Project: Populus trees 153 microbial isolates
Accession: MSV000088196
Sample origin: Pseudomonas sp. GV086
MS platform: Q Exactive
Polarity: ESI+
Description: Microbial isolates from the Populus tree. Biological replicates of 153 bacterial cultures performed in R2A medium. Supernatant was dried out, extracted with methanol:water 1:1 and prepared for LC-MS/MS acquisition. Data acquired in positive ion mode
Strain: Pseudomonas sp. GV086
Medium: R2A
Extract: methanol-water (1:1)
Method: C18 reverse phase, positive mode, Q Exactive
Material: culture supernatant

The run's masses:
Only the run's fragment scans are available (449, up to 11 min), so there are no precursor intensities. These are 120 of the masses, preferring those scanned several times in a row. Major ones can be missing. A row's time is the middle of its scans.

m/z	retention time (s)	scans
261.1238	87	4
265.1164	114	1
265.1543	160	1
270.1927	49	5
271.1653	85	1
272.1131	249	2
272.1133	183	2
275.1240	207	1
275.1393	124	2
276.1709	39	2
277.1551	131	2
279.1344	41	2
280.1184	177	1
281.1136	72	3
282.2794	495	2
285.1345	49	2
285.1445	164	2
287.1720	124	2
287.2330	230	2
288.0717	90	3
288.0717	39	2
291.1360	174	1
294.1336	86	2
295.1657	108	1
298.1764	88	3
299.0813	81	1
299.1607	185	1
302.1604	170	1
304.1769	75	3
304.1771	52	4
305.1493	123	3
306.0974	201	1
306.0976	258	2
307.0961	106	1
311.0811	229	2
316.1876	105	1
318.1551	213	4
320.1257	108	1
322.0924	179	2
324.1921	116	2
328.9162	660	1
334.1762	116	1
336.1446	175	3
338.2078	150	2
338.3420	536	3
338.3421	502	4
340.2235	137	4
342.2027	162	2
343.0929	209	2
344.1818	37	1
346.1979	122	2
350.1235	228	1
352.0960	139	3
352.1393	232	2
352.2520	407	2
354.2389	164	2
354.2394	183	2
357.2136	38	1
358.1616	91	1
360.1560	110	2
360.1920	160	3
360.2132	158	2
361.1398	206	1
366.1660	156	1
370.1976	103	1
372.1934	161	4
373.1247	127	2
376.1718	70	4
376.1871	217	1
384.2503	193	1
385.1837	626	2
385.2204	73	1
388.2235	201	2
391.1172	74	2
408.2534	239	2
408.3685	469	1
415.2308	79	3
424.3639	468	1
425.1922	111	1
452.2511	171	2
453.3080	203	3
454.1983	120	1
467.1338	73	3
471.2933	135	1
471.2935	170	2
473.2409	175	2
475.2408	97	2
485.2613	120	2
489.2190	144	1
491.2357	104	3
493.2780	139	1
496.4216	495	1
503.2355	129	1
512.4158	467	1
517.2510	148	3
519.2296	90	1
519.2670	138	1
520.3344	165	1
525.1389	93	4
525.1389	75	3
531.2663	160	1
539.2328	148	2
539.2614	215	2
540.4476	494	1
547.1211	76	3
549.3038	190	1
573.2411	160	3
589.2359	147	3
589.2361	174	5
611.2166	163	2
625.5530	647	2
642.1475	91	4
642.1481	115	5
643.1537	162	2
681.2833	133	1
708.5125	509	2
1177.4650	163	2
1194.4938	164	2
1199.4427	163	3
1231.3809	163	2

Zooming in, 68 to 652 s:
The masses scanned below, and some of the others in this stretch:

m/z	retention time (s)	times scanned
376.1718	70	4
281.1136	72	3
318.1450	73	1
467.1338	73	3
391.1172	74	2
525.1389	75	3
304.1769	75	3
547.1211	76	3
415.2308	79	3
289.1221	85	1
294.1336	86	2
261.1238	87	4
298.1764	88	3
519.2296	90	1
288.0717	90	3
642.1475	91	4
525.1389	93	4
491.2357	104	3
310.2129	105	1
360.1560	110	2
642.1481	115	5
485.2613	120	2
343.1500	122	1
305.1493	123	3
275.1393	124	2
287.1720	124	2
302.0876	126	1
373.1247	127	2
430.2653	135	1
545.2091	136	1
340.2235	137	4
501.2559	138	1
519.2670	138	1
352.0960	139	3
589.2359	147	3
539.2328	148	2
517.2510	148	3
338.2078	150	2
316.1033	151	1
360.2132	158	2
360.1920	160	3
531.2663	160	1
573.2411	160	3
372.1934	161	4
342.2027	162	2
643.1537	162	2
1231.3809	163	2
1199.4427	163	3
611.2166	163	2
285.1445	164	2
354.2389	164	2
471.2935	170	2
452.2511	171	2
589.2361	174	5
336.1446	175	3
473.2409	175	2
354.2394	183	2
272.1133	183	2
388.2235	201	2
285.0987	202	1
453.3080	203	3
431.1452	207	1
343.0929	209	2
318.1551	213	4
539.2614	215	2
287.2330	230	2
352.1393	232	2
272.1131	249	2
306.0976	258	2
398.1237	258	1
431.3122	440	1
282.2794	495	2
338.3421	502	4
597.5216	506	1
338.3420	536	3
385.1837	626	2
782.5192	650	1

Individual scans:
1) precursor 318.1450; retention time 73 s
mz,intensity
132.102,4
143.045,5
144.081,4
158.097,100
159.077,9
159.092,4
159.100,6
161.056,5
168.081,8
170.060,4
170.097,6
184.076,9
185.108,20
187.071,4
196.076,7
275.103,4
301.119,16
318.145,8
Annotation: Likely formula C16H19N3O4 ([M+H]+, ion C16H20N3O4+). Likely class: Harmala alkaloids.
Peak assignments:
132.102 = C6H14NO2+ (loss of C10H6N2O2)
143.045 = C5H7N2O3+ (loss of C11H13NO)
144.081 = C10H10N+ (loss of C6H10N2O4)
158.097 = C11H12N+ (loss of C5H8N2O4)
159.077 = C6H11N2O3+ (loss of C10H9NO)
161.056 = C5H9N2O4+ (loss of C11H11N)
168.081 = C12H10N+ (loss of C4H10N2O4)
170.060 = C11H8NO+ (loss of C5H12N2O3)
170.097 = C12H12N+ (loss of C4H8N2O4)
184.076 = C12H10NO+ (loss of C4H10N2O3)
185.108 = C12H13N2+ (loss of C4H7NO4)
187.071 = C7H11N2O4+ (loss of C9H9N)
196.076 = C13H10NO+ (loss of C3H10N2O3)
301.119 = C16H17N2O4+ (loss of NH3)
318.145 = precursor
Chance of each structure for C16H19N3O4 [M+H]+:
CC1NC(C(=O)NC(CO)C(=O)O)Cc2c1[nH]c1ccccc21 (in silico), p=14%
other, p=86%

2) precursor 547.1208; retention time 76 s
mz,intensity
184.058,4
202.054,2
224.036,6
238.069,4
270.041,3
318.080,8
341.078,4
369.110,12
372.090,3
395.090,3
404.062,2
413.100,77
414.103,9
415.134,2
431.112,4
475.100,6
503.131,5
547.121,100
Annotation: Ranked ion formulas (unconfirmed): C25H27N2O8S2+ 0.30; C16H29N4O13P2+ 0.20. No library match.

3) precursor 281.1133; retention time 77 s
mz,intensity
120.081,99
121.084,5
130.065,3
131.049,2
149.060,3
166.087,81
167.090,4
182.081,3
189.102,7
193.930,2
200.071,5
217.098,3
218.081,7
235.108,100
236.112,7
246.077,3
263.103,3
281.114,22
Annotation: C13H16N2O5, [M+H]+: Asp-Phe or an isomer (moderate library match). NC(CC(=O)O)C(O)=NC(Cc1ccccc1)C(=O)O. Compound class: Organic acids and derivatives / Carboxylic acids and derivatives.
Peak assignments:
120.081 = C8H10N+ (loss of C5H7NO5)
130.065 = C9H8N+ (loss of C4H9NO5)
131.049 = C9H7O+ (loss of C4H10N2O4)
149.060 = C9H9O2+ (loss of C4H8N2O3)
166.087 = C9H12NO2+ (loss of C4H5NO3)
200.071 = C12H10NO2+
217.098 = C12H13N2O2+ (loss of CH2O2 + H2O)
235.108 = C12H15N2O3+ (loss of CH2O2)
246.077 = C13H12NO4+ (loss of H2O + NH3)
281.114 = precursor

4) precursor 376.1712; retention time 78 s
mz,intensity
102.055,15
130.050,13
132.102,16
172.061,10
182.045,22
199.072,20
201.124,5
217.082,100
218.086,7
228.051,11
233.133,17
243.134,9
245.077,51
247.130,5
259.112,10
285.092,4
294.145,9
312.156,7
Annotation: Likely formula C15H25N3O8 ([M+H]+, ion C15H26N3O8+).
Peak assignments:
102.055 = C4H8NO2+
130.050 = C5H8NO3+
132.102 = C6H14NO2+
172.061 = C7H10NO4+
182.045 = C8H8NO4+ (loss of C7H18N2O4)
199.072 = C8H11N2O4+ (loss of C7H15NO4)
201.124 = C9H17N2O3+ (loss of C6H9NO5)
217.082 = C8H13N2O5+ (loss of C7H13NO3)
228.051 = C9H10NO6+ (loss of C6H16N2O2)
243.134 = C11H19N2O4+ (loss of C4H7NO4)
245.077 = C9H13N2O6+ (loss of C6H13NO2)
247.130 = C10H19N2O5+ (loss of C5H7NO3)
294.145 = C14H20N3O4+
312.156 = C14H22N3O5+ (loss of CH2O2 + H2O)

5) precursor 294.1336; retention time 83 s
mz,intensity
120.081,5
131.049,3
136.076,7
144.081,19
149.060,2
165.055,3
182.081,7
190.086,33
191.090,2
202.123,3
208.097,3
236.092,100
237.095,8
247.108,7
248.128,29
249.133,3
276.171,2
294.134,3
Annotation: Likely formula C15H19NO5 ([M+H]+, ion C15H20NO5+). Likely class: Carboxylic acids and derivatives.
Peak assignments:
120.081 = C8H10N+ (loss of C7H10O5)
136.076 = C8H10NO+ (loss of C7H10O4)
144.081 = C10H10N+ (loss of C5H10O5)
182.081 = C9H12NO3+ (loss of C6H8O2)
190.086 = C11H12NO2+ (loss of C4H8O3)
236.092 = C12H14NO4+ (loss of C3H6O)
248.128 = C14H18NO3+ (loss of CH2O2)
294.134 = precursor

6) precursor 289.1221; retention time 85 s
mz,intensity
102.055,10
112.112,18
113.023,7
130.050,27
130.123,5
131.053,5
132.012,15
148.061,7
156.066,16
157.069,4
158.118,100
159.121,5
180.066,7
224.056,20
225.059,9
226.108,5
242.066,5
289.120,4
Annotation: Ranked ion formulas (unconfirmed): C12H21N2O4S+ 0.69. Top candidate: [M+H]+ of C12H20N2O4S. If C12H21N2O4S+: assigned product ions: 226.108 C11H16NO4+, 180.066 C9H10NO3+, 158.118 C8H16NO2+, 156.066 C7H10NO3+, 148.061 C5H10NO4+, 132.012 C4H6NO2S+, 130.123 C7H16NO+, 130.050 C5H8NO3+, 113.023 C5H5O3+, 112.112 C7H14N+, 102.055 C4H8NO2+. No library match.

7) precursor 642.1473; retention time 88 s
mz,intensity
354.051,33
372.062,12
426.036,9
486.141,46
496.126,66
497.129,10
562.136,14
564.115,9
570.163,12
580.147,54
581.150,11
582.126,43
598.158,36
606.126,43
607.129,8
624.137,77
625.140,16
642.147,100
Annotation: The ion is best explained as C24H30F2NO17+.
Peak assignments:
354.051 = C7H16NO15+
562.136 = C23H26F2NO13+ (loss of CH4O4)
564.115 = C22H24F2NO14+ (loss of C2H6O3)
570.163 = C22H30F2NO14+ (loss of C2O3)
580.147 = C23H28F2NO14+ (loss of CH2O3)
582.126 = C22H26F2NO15+ (loss of C2H4O2)
598.158 = C23H30F2NO15+ (loss of CO2)
606.126 = C24H26F2NO15+ (loss of 2 H2O)
624.137 = C24H28F2NO16+ (loss of H2O)
642.147 = precursor

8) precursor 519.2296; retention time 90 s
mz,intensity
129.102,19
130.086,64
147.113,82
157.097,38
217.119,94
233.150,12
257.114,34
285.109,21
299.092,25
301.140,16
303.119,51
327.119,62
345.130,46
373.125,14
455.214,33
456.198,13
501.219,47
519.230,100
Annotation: Ion formula probably C21H35N4O11+.
Peak assignments:
129.102 = C6H13N2O+
130.086 = C6H12NO2+
147.113 = C6H15N2O2+
157.097 = C7H13N2O2+
217.119 = C9H17N2O4+
233.150 = C10H21N2O4+
257.114 = C11H17N2O5+
285.109 = C12H17N2O6+
301.140 = C13H21N2O6+
303.119 = C12H19N2O7+
327.119 = C14H19N2O7+ (loss of C7H16N2O4)
345.130 = C14H21N2O8+ (loss of C7H14N2O3)
373.125 = C15H21N2O9+ (loss of C6H14N2O2)
455.214 = C20H31N4O8+ (loss of CH2O2 + H2O)
456.198 = C20H30N3O9+ (loss of CH5NO2)
501.219 = C21H33N4O10+ (loss of H2O)
519.230 = precursor

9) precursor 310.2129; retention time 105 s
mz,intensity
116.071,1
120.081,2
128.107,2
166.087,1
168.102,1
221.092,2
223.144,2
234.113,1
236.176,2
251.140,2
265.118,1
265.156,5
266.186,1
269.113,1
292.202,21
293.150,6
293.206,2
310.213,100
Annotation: Ion formula probably C16H28N3O3+. May be an in-source fragment.
Peak assignments:
116.071 = C5H10NO2+ (loss of C11H18N2O)
120.081 = C8H10N+ (loss of C8H18N2O3)
128.107 = C7H14NO+ (loss of C9H14N2O2)
166.087 = C9H12NO2+ (loss of C7H16N2O)
168.102 = C9H14NO2+ (loss of C7H14N2O)
223.144 = C12H19N2O2+ (loss of C4H9NO)
236.176 = C13H22N3O+ (loss of C3H6O2)
251.140 = C13H19N2O3+ (loss of C3H9N)
265.156 = C14H21N2O3+ (loss of C2H7N)
266.186 = C14H24N3O2+ (loss of C2H4O)
292.202 = C16H26N3O2+ (loss of H2O)
310.213 = precursor

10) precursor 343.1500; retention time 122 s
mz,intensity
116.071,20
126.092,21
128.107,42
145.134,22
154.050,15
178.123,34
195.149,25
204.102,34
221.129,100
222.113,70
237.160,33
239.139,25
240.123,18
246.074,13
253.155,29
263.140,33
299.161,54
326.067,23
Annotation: Ion formula probably C15H23N2O7+.
Peak assignments:
116.071 = C5H10NO2+
126.092 = C7H12NO+
128.107 = C7H14NO+
145.134 = C7H17N2O+ (loss of C8H6O6)
154.050 = C7H8NO3+ (loss of C8H15NO4)
178.123 = C11H16NO+ (loss of C4H7NO6)
195.149 = C11H19N2O+ (loss of C4H4O6)
204.102 = C12H14NO2+ (loss of C3H9NO5)
221.129 = C12H17N2O2+ (loss of C3H6O5)
222.113 = C12H16NO3+ (loss of C3H7NO4)
237.160 = C13H21N2O2+ (loss of C2H2O5)
239.139 = C12H19N2O3+ (loss of C3H4O4)
240.123 = C12H18NO4+ (loss of C3H5NO3)
246.074 = C10H14O7+•
253.155 = C13H21N2O3+ (loss of C2H2O4)
263.140 = C14H19N2O3+ (loss of CH4O4)
299.161 = C14H23N2O5+ (loss of CO2)

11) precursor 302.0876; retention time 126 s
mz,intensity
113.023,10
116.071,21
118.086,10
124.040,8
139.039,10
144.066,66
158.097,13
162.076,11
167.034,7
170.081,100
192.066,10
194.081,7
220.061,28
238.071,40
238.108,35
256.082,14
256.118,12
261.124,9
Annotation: Ion formula probably C12H16NO8+.
Peak assignments:
113.023 = C5H5O3+ (loss of C7H11NO5)
116.071 = C5H10NO2+ (loss of C7H6O6)
118.086 = C5H12NO2+ (loss of C7H4O6)
124.040 = C6H6NO2+ (loss of C6H10O6)
139.039 = C7H7O3+ (loss of C5H9NO5)
144.066 = C6H10NO3+ (loss of C6H6O5)
162.076 = C6H12NO4+ (loss of C6H4O4)
167.034 = C8H7O4+ (loss of C4H9NO4)
170.081 = C8H12NO3+ (loss of C4H4O5)
192.066 = C10H10NO3+ (loss of C2H6O5)
194.081 = C10H12NO3+ (loss of C2H4O5)
220.061 = C11H10NO4+
238.071 = C11H12NO5+ (loss of CH2O2 + H2O)
256.082 = C11H14NO6+ (loss of CH2O2)

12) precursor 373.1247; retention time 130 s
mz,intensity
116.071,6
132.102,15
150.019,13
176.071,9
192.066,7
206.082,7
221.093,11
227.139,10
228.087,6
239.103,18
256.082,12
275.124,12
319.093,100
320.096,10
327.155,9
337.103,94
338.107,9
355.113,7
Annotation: Likely formula C15H20N2O9 ([M+H]+, ion C15H21N2O9+).
Peak assignments:
116.071 = C5H10NO2+
132.102 = C6H14NO2+
150.019 = C7H4NO3+
176.071 = C10H10NO2+ (loss of C5H11NO7)
192.066 = C10H10NO3+ (loss of C5H11NO6)
206.082 = C11H12NO3+ (loss of C4H9NO6)
221.093 = C11H13N2O3+ (loss of C4H8O6)
227.139 = C11H19N2O3+ (loss of C4H2O6)
228.087 = C10H14NO5+ (loss of C5H7NO4)
239.103 = C11H15N2O4+ (loss of C4H6O5)
256.082 = C11H14NO6+ (loss of C4H7NO3)
275.124 = C11H19N2O6+ (loss of C4H2O3)
319.093 = C15H15N2O6+ (loss of 3 H2O)
337.103 = C15H17N2O7+ (loss of 2 H2O)
355.113 = C15H19N2O8+ (loss of H2O)

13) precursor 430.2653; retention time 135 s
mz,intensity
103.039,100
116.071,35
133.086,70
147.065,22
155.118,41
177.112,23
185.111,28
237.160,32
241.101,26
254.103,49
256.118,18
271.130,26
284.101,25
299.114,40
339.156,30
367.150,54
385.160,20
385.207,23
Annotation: Ion formula probably C18H40NO10+. This scan alone may not settle the call. Some main peaks are unassigned, so the spectrum may be mixed.

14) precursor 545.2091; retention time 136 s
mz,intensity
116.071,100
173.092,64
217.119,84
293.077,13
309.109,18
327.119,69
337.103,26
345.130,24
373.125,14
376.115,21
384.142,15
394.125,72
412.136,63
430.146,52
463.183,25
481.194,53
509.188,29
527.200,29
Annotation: Likely formula C22H32N4O12 ([M+H]+, ion C22H33N4O12+).
Peak assignments:
116.071 = C5H10NO2+
173.092 = C7H13N2O3+
217.119 = C9H17N2O4+
293.077 = C13H13N2O6+
309.109 = C14H17N2O6+
327.119 = C14H19N2O7+
337.103 = C15H17N2O7+
345.130 = C14H21N2O8+
373.125 = C15H21N2O9+ (loss of C7H12N2O3)
376.115 = C19H20O8+•
394.125 = C17H20N3O8+ (loss of C5H13NO4)
412.136 = C17H22N3O9+ (loss of C5H11NO3)
430.146 = C17H24N3O10+ (loss of C5H9NO2)
481.194 = C21H29N4O9+ (loss of CH2O2 + H2O)
509.188 = C22H29N4O10+ (loss of 2 H2O)
527.200 = C22H31N4O11+ (loss of H2O)

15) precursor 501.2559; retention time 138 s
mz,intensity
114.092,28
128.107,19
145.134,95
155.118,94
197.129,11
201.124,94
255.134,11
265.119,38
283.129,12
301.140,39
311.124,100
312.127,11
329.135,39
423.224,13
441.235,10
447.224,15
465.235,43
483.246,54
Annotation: Likely formula C22H36N4O9 ([M+H]+, ion C22H37N4O9+). Likely class: Carboxylic acids and derivatives.
Peak assignments:
114.092 = C6H12NO+
128.107 = C7H14NO+
145.134 = C7H17N2O+
155.118 = C8H15N2O+
197.129 = C10H17N2O2+
201.124 = C9H17N2O3+
255.134 = C12H19N2O4+
265.119 = C13H17N2O4+
283.129 = C13H19N2O5+
301.140 = C13H21N2O6+
311.124 = C14H19N2O6+ (loss of C8H18N2O3)
329.135 = C14H21N2O7+ (loss of C8H16N2O2)
423.224 = C20H31N4O6+ (loss of C2H6O3)
441.235 = C20H33N4O7+ (loss of C2H4O2)
447.224 = C22H31N4O6+ (loss of 3 H2O)
465.235 = C22H33N4O7+ (loss of 2 H2O)
483.246 = C22H35N4O8+ (loss of H2O)

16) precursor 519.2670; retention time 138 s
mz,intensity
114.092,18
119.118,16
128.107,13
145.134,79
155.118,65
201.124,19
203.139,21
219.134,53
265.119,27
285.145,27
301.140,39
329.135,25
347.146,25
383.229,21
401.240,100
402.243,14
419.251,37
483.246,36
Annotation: Likely formula C22H38N4O10 ([M+H]+, ion C22H39N4O10+). Likely class: Fatty Acyls.
Peak assignments:
114.092 = C6H12NO+
119.118 = C5H15N2O+
128.107 = C7H14NO+
145.134 = C7H17N2O+
155.118 = C8H15N2O+
201.124 = C9H17N2O3+
203.139 = C9H19N2O3+
219.134 = C9H19N2O4+
265.119 = C13H17N2O4+
285.145 = C13H21N2O5+
301.140 = C13H21N2O6+
329.135 = C14H21N2O7+ (loss of C8H18N2O3)
347.146 = C14H23N2O8+ (loss of C8H16N2O2)
419.251 = C18H35N4O7+ (loss of C4H4O3)
483.246 = C22H35N4O8+ (loss of 2 H2O)

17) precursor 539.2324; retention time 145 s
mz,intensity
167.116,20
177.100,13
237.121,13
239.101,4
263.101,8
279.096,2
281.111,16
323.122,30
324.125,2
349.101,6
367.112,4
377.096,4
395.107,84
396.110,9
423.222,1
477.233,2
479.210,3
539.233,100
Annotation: Likely formula C22H36N4O10 ([M+Na]+, ion C22H36N4NaO10+).
Peak assignments:
167.116 = C7H16N2NaO+
177.100 = C8H14N2NaO+
237.121 = C10H18N2NaO3+
239.101 = C9H16N2NaO4+
263.101 = C11H16N2NaO4+
281.111 = C11H18N2NaO5+
323.122 = C13H20N2NaO6+
349.101 = C14H18N2NaO7+ (loss of C8H18N2O3)
367.112 = C14H20N2NaO8+ (loss of C8H16N2O2)
377.096 = C15H18N2NaO8+ (loss of C7H18N2O2)
395.107 = C15H20N2NaO9+ (loss of C7H16N2O)
539.233 = precursor
Chance of each structure for C22H36N4O10 [M+Na]+:
CC(=O)NCCCCCNC(=O)C(O)(CC(=O)O)CC(=O)NCCCCCN(O)C(=O)C=CC(=O)O (in silico), p=12%
other, p=88%

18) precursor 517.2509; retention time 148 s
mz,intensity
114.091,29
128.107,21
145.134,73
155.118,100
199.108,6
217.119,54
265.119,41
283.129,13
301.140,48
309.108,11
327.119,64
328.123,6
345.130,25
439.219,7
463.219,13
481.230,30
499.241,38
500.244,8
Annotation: Elutes with scan 17, and together they fit one molecule, C22H36N4O10, as [M+Na]+ there and [M+H]+ here. So this ion is probably C22H37N4O10+.
Peak assignments:
114.091 = C6H12NO+
128.107 = C7H14NO+
145.134 = C7H17N2O+
155.118 = C8H15N2O+
199.108 = C9H15N2O3+
217.119 = C9H17N2O4+
265.119 = C13H17N2O4+
283.129 = C13H19N2O5+
301.140 = C13H21N2O6+
309.108 = C14H17N2O6+
327.119 = C14H19N2O7+ (loss of C8H18N2O3)
345.130 = C14H21N2O8+ (loss of C8H16N2O2)
439.219 = C20H31N4O7+ (loss of C2H6O3)
463.219 = C22H31N4O7+ (loss of 3 H2O)
481.230 = C22H33N4O8+ (loss of 2 H2O)
499.241 = C22H35N4O9+ (loss of H2O)
Chance of each structure for C22H36N4O10 [M+H]+:
CC(=O)NCCCCCNC(=O)C(O)(CC(=O)O)CC(=O)NCCCCCN(O)C(=O)C=CC(=O)O (in silico), p=14%
other, p=86%

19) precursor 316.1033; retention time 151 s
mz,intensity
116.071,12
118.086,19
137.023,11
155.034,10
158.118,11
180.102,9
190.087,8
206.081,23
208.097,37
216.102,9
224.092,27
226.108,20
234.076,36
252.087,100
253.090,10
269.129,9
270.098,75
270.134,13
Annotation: Likely formula C13H17NO8 ([M+H]+, ion C13H18NO8+). Likely class: Carboxylic acids and derivatives.
Peak assignments:
116.071 = C5H10NO2+
118.086 = C5H12NO2+ (loss of C8H6O6)
137.023 = C7H5O3+ (loss of C6H13NO5)
155.034 = C7H7O4+ (loss of C6H11NO4)
180.102 = C10H14NO2+ (loss of C3H4O6)
190.087 = C11H12NO2+ (loss of C2H6O6)
206.081 = C11H12NO3+ (loss of C2H6O5)
208.097 = C11H14NO3+ (loss of C2H4O5)
224.092 = C11H14NO4+ (loss of C2H4O4)
226.108 = C11H16NO4+ (loss of C2H2O4)
234.076 = C12H12NO4+
252.087 = C12H14NO5+ (loss of CH2O2 + H2O)
270.098 = C12H16NO6+ (loss of CH2O2)

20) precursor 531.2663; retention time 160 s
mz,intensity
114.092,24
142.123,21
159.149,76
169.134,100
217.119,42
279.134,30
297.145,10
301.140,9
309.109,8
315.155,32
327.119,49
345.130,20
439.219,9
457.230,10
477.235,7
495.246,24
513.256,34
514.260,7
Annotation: Likely formula C23H38N4O10 ([M+H]+, ion C23H39N4O10+).
Peak assignments:
114.092 = C6H12NO+
142.123 = C8H16NO+
159.149 = C8H19N2O+
169.134 = C9H17N2O+
217.119 = C9H17N2O4+
279.134 = C14H19N2O4+
297.145 = C14H21N2O5+
301.140 = C13H21N2O6+
309.109 = C14H17N2O6+
315.155 = C14H23N2O6+
327.119 = C14H19N2O7+
345.130 = C14H21N2O8+ (loss of C9H18N2O2)
439.219 = C20H31N4O7+ (loss of C3H8O3)
457.230 = C20H33N4O8+ (loss of C3H6O2)
477.235 = C23H33N4O7+ (loss of 3 H2O)
495.246 = C23H35N4O8+ (loss of 2 H2O)
513.256 = C23H37N4O9+ (loss of H2O)

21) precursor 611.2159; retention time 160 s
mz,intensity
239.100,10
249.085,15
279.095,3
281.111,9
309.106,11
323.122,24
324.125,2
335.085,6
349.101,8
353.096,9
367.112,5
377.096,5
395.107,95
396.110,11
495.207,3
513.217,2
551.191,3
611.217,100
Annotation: Likely formula C24H36N4O13 ([M+Na]+, ion C24H36N4NaO13+).
Peak assignments:
239.100 = C9H16N2NaO4+
249.085 = C10H14N2NaO4+
281.111 = C11H18N2NaO5+
309.106 = C12H18N2NaO6+
323.122 = C13H20N2NaO6+
335.085 = C13H16N2NaO7+
349.101 = C14H18N2NaO7+
353.096 = C13H18N2NaO8+
367.112 = C14H20N2NaO8+
377.096 = C15H18N2NaO8+
395.107 = C15H20N2NaO9+
611.217 = precursor

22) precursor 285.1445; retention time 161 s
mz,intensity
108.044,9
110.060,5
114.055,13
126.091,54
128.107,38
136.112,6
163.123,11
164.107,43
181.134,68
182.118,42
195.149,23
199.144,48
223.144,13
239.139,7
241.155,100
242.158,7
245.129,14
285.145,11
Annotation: The ion is C13H21N2O5+.
Peak assignments:
108.044 = C6H6NO+ (loss of C7H15NO4)
110.060 = C6H8NO+ (loss of C7H13NO4)
114.055 = C5H8NO2+ (loss of C8H13NO3)
126.091 = C7H12NO+ (loss of C6H9NO4)
128.107 = C7H14NO+ (loss of C6H7NO4)
136.112 = C9H14N+ (loss of C4H7NO5)
163.123 = C10H15N2+ (loss of C3H6O5)
164.107 = C10H14NO+ (loss of C3H7NO4)
181.134 = C10H17N2O+ (loss of C3H4O4)
182.118 = C10H16NO2+ (loss of C3H5NO3)
195.149 = C11H19N2O+ (loss of C2H2O4)
199.144 = C10H19N2O2+ (loss of C3H2O3)
223.144 = C12H19N2O2+ (loss of CH2O3)
239.139 = C12H19N2O3+ (loss of CH2O2)
241.155 = C12H21N2O3+ (loss of CO2)
285.145 = precursor

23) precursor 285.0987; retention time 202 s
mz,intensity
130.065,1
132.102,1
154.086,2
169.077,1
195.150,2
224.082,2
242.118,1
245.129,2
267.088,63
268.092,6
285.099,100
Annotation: Likely formula C14H12N4O3 ([M+H]+, ion C14H13N4O3+).
Peak assignments:
267.088 = C14H11N4O2+ (loss of H2O)
285.099 = precursor

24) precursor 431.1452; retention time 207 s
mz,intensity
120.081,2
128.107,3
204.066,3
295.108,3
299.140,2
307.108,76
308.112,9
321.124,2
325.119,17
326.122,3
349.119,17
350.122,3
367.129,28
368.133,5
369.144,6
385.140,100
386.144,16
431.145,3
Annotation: Likely formula C21H22N2O8 ([M+H]+, ion C21H23N2O8+).
Peak assignments:
307.108 = C18H15N2O3+ (loss of C3H8O5)
325.119 = C18H17N2O4+ (loss of C3H6O4)
349.119 = C20H17N2O4+
367.129 = C20H19N2O5+ (loss of CH2O2 + H2O)
369.144 = C20H21N2O5+ (loss of CH2O3)
385.140 = C20H21N2O6+ (loss of CH2O2)
431.145 = precursor

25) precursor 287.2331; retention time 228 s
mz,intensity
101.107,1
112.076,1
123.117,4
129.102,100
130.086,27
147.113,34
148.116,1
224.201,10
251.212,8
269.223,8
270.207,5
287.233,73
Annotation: Likely formula C15H30N2O3 ([M+H]+, ion C15H31N2O3+). Likely class: Carboxylic acids and derivatives.
Peak assignments:
123.117 = C9H15+ (loss of C6H16N2O3)
129.102 = C6H13N2O+ (loss of C9H18O2)
130.086 = C6H12NO2+ (loss of C9H19NO)
147.113 = C6H15N2O2+ (loss of C9H16O)
224.201 = C14H26NO+ (loss of CH5NO2)
251.212 = C15H27N2O+ (loss of 2 H2O)
269.223 = C15H29N2O2+ (loss of H2O)
270.207 = C15H28NO3+ (loss of NH3)
287.233 = precursor
Chance of each structure for C15H30N2O3 [M+H]+:
CC(C)CCCCCC(=O)NC(CCCCN)C(=O)O (in silico), p=12%
Lys-C9:0, CCCCCCCCC(=O)NC(CCCCN)C(=O)O (in silico), p=3%
other, p=85%

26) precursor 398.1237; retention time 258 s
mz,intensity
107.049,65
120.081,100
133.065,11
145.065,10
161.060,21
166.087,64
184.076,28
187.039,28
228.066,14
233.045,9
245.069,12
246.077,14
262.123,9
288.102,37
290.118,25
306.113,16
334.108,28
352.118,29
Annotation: The ion is C21H20NO7+.
Peak assignments:
107.049 = C7H7O+
120.081 = C8H10N+
133.065 = C9H9O+
145.065 = C10H9O+
161.060 = C10H9O2+
166.087 = C9H12NO2+
184.076 = C12H10NO+
187.039 = C11H7O3+
228.066 = C13H10NO3+ (loss of C8H10O4)
233.045 = C12H9O5+ (loss of C9H11NO2)
245.069 = C13H11NO4+•
246.077 = C13H12NO4+ (loss of C8H8O3)
262.123 = C18H16NO+ (loss of C3H4O6)
288.102 = C19H14NO2+ (loss of C2H6O5)
290.118 = C19H16NO2+ (loss of C2H4O5)
306.113 = C19H16NO3+ (loss of C2H4O4)
334.108 = C20H16NO4+ (loss of CH2O2 + H2O)
352.118 = C20H18NO5+ (loss of CH2O2)

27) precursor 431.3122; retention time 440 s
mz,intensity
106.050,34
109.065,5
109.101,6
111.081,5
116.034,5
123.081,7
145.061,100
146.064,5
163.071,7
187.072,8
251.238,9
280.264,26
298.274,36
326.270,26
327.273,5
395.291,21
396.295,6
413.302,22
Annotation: [M+H]+ of C22H42N2O6; a weak lead is N-3-hydroxy-13-methyl-hexadecanoyl glycyl-serine, CC(C)CCCCCCCCCCCC(O)CC(=O)NCC(=O)NC(CO)C(=O)O or something close to it. Likely class: Carboxylic acids and derivatives.
Peak assignments:
106.050 = C3H8NO3+
109.065 = C7H9O+
109.101 = C8H13+
111.081 = C7H11O+
116.034 = C4H6NO3+
123.081 = C8H11O+
145.061 = C5H9N2O3+
163.071 = C5H11N2O4+
187.072 = C7H11N2O4+
251.238 = C17H31O+ (loss of C5H12N2O5)
280.264 = C18H34NO+ (loss of C4H9NO5)
298.274 = C18H36NO2+ (loss of C4H7NO4)
326.270 = C19H36NO3+ (loss of C3H7NO3)
395.291 = C22H39N2O4+ (loss of 2 H2O)
413.302 = C22H41N2O5+ (loss of H2O)

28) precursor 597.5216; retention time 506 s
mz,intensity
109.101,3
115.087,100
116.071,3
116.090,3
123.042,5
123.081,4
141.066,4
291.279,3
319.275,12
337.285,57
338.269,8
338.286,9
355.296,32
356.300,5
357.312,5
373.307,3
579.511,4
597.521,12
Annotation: Likely formula C35H68N2O5 ([M+H]+, ion C35H69N2O5+). Likely class: Carboxylic acids and derivatives.
Peak assignments:
115.087 = C5H11N2O+
123.081 = C8H11O+
141.066 = C6H9N2O2+
319.275 = C20H35N2O+
337.285 = C20H37N2O2+
338.269 = C20H36NO3+
355.296 = C20H39N2O3+
357.312 = C20H41N2O3+
597.521 = precursor
Chance of each structure for C35H68N2O5 [M+H]+:
CCCCCCCCCCCCC(CC(=O)NC(CCCN)C(=O)O)OC(=O)CCCCCCCCCCCC(C)C (in silico), p=7%
CC(C)CCCCCCCCCCCC(=O)OC(CCCCCCCCCC(C)C)CC(=O)NC(CCCN)C(=O)O (in silico), p=5%
other, p=88%

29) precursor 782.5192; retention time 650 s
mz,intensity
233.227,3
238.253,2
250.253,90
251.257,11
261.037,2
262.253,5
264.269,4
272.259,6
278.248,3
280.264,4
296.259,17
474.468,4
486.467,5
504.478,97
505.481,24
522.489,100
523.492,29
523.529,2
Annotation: Probably PI-Cer 33:1;O3, C39H76NO12P, as [M+H]+.
Peak assignments:
250.253 = C17H32N+
262.253 = C18H32N+
272.259 = C16H34NO2+
280.264 = C18H34NO+
296.259 = C18H34NO2+
486.467 = C33H60NO+
504.478 = C33H62NO2+
522.489 = C33H64NO3+

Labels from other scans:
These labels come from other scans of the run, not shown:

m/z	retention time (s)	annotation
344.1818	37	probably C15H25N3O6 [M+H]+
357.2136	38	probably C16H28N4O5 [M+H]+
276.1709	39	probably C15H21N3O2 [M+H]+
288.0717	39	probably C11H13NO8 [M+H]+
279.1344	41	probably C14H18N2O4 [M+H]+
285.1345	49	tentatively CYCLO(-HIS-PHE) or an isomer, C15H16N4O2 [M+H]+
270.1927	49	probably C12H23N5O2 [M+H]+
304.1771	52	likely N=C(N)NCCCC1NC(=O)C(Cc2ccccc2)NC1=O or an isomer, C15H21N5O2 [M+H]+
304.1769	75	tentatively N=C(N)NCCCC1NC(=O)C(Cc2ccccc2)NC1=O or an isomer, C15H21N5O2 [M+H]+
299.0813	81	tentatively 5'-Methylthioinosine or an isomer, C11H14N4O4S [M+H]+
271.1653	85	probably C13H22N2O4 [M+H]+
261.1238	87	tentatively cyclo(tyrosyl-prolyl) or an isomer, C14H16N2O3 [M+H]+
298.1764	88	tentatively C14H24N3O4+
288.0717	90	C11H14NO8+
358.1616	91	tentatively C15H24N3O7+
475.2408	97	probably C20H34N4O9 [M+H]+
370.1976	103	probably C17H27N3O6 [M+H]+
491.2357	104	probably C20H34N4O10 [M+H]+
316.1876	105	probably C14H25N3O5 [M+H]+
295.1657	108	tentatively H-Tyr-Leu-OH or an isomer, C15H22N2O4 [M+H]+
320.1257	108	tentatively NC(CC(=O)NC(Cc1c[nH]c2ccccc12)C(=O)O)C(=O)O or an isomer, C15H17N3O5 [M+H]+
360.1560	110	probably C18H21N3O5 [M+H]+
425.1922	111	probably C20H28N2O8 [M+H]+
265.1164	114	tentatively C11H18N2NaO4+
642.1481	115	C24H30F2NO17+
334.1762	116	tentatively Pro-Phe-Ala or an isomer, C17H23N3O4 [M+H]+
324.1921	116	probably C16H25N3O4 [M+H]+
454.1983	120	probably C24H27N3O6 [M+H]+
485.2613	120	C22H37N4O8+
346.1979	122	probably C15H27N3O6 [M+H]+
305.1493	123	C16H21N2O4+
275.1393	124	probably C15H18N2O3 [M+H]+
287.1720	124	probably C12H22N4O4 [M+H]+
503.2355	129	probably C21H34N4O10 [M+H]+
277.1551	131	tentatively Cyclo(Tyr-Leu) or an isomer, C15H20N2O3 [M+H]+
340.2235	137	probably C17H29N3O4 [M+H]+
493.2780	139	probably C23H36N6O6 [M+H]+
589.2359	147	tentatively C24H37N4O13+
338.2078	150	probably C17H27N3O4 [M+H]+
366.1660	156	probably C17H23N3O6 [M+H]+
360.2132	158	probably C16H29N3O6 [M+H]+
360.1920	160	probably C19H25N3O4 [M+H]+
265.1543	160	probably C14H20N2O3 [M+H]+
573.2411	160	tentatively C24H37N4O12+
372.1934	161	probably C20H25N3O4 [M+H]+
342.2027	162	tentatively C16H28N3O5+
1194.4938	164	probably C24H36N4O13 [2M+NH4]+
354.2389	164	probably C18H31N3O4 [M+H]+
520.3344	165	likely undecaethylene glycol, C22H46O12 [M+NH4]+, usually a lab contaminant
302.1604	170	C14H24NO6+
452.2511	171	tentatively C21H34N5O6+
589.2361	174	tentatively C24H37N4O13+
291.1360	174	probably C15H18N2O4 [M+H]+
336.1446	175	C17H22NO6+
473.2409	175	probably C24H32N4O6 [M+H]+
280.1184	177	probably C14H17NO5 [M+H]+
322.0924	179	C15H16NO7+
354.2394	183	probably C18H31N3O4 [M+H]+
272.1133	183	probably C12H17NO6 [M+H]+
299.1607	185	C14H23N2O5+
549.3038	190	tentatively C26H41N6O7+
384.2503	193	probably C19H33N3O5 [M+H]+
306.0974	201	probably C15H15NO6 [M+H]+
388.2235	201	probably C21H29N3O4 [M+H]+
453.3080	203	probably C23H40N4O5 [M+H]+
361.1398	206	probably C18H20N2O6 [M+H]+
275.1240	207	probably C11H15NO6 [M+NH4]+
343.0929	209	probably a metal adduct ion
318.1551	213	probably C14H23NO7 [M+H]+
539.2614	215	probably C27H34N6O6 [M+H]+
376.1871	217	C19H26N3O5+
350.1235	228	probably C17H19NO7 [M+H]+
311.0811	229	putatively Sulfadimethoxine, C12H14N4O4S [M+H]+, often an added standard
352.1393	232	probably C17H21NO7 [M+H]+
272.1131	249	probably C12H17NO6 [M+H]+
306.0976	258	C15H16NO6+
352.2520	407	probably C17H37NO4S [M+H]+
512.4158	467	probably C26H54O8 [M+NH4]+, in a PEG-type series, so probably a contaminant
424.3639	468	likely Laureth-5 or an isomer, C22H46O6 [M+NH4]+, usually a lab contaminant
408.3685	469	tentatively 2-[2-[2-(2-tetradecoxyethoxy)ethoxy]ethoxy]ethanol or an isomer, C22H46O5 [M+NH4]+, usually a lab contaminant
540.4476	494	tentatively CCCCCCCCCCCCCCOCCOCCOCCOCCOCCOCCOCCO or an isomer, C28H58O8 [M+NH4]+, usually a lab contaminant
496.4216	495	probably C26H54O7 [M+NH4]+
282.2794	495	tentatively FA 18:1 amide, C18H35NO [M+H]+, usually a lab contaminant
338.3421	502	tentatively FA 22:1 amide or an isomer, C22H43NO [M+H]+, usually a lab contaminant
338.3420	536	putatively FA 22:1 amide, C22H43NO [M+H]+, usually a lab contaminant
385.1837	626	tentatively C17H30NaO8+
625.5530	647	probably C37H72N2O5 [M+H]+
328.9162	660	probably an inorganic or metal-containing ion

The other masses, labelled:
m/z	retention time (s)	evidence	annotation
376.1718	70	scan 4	probably C15H25N3O8 [M+H]+
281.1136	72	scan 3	tentatively Asp-Phe or an isomer, C13H16N2O5 [M+H]+
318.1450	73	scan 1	probably C16H19N3O4 [M+H]+
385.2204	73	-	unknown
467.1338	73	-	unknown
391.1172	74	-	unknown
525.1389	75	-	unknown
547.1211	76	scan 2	unknown
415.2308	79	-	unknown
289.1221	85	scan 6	unknown
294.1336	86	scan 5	probably C15H19NO5 [M+H]+
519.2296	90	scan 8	tentatively C21H35N4O11+
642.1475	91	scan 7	C24H30F2NO17+
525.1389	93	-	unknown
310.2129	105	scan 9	tentatively C16H28N3O3+
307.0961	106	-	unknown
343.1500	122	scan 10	tentatively C15H23N2O7+
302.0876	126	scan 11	tentatively C12H16NO8+
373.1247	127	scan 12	probably C15H20N2O9 [M+H]+
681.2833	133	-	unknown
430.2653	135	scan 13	tentatively C18H40NO10+ (the spectrum may be mixed)
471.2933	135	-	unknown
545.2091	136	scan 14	probably C22H32N4O12 [M+H]+
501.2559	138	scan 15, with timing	probably [M+H-H2O]+ of the molecule that gives 519.2670 (C22H38N4O10)
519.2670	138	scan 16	probably C22H38N4O10 [M+H]+
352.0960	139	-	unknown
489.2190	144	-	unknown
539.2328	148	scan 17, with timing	probably [M+Na]+ of the molecule that gives 517.2510 (C22H36N4O10)
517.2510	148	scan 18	probably C22H36N4O10 [M+H]+
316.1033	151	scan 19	probably C13H17NO8 [M+H]+
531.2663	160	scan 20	probably C23H38N4O10 [M+H]+
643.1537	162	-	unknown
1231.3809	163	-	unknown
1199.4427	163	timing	probably [2M+Na]+ of the molecule that gives 611.2166 (C24H36N4O13)
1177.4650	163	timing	probably [2M+H]+ of the molecule that gives 611.2166 (C24H36N4O13)
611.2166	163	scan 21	probably C24H36N4O13 [M+Na]+
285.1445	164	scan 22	C13H21N2O5+
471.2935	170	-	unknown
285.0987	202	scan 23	probably C14H12N4O3 [M+H]+
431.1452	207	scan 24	probably C21H22N2O8 [M+H]+
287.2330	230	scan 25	probably C15H30N2O3 [M+H]+
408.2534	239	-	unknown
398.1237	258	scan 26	C21H20NO7+
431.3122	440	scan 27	tentatively N-3-hydroxy-13-methyl-hexadecanoyl glycyl-serine or an isomer, C22H42N2O6 [M+H]+
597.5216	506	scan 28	probably C35H68N2O5 [M+H]+
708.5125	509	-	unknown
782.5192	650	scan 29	likely PI-Cer 33:1;O3, C39H76NO12P [M+H]+

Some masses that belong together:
- At 138 s, 2 masses probably come from one molecule, C22H38N4O10: 519.2670 [M+H]+ and 501.2559 [M+H-H2O]+.
- At 148 s, 2 masses probably come from one molecule, C22H36N4O10: 517.2510 [M+H]+ and 539.2328 [M+Na]+.
- At 163 s, 3 masses probably come from one molecule, C24H36N4O13: 611.2166 [M+Na]+, 1177.4650 [2M+H]+ and 1199.4427 [2M+Na]+.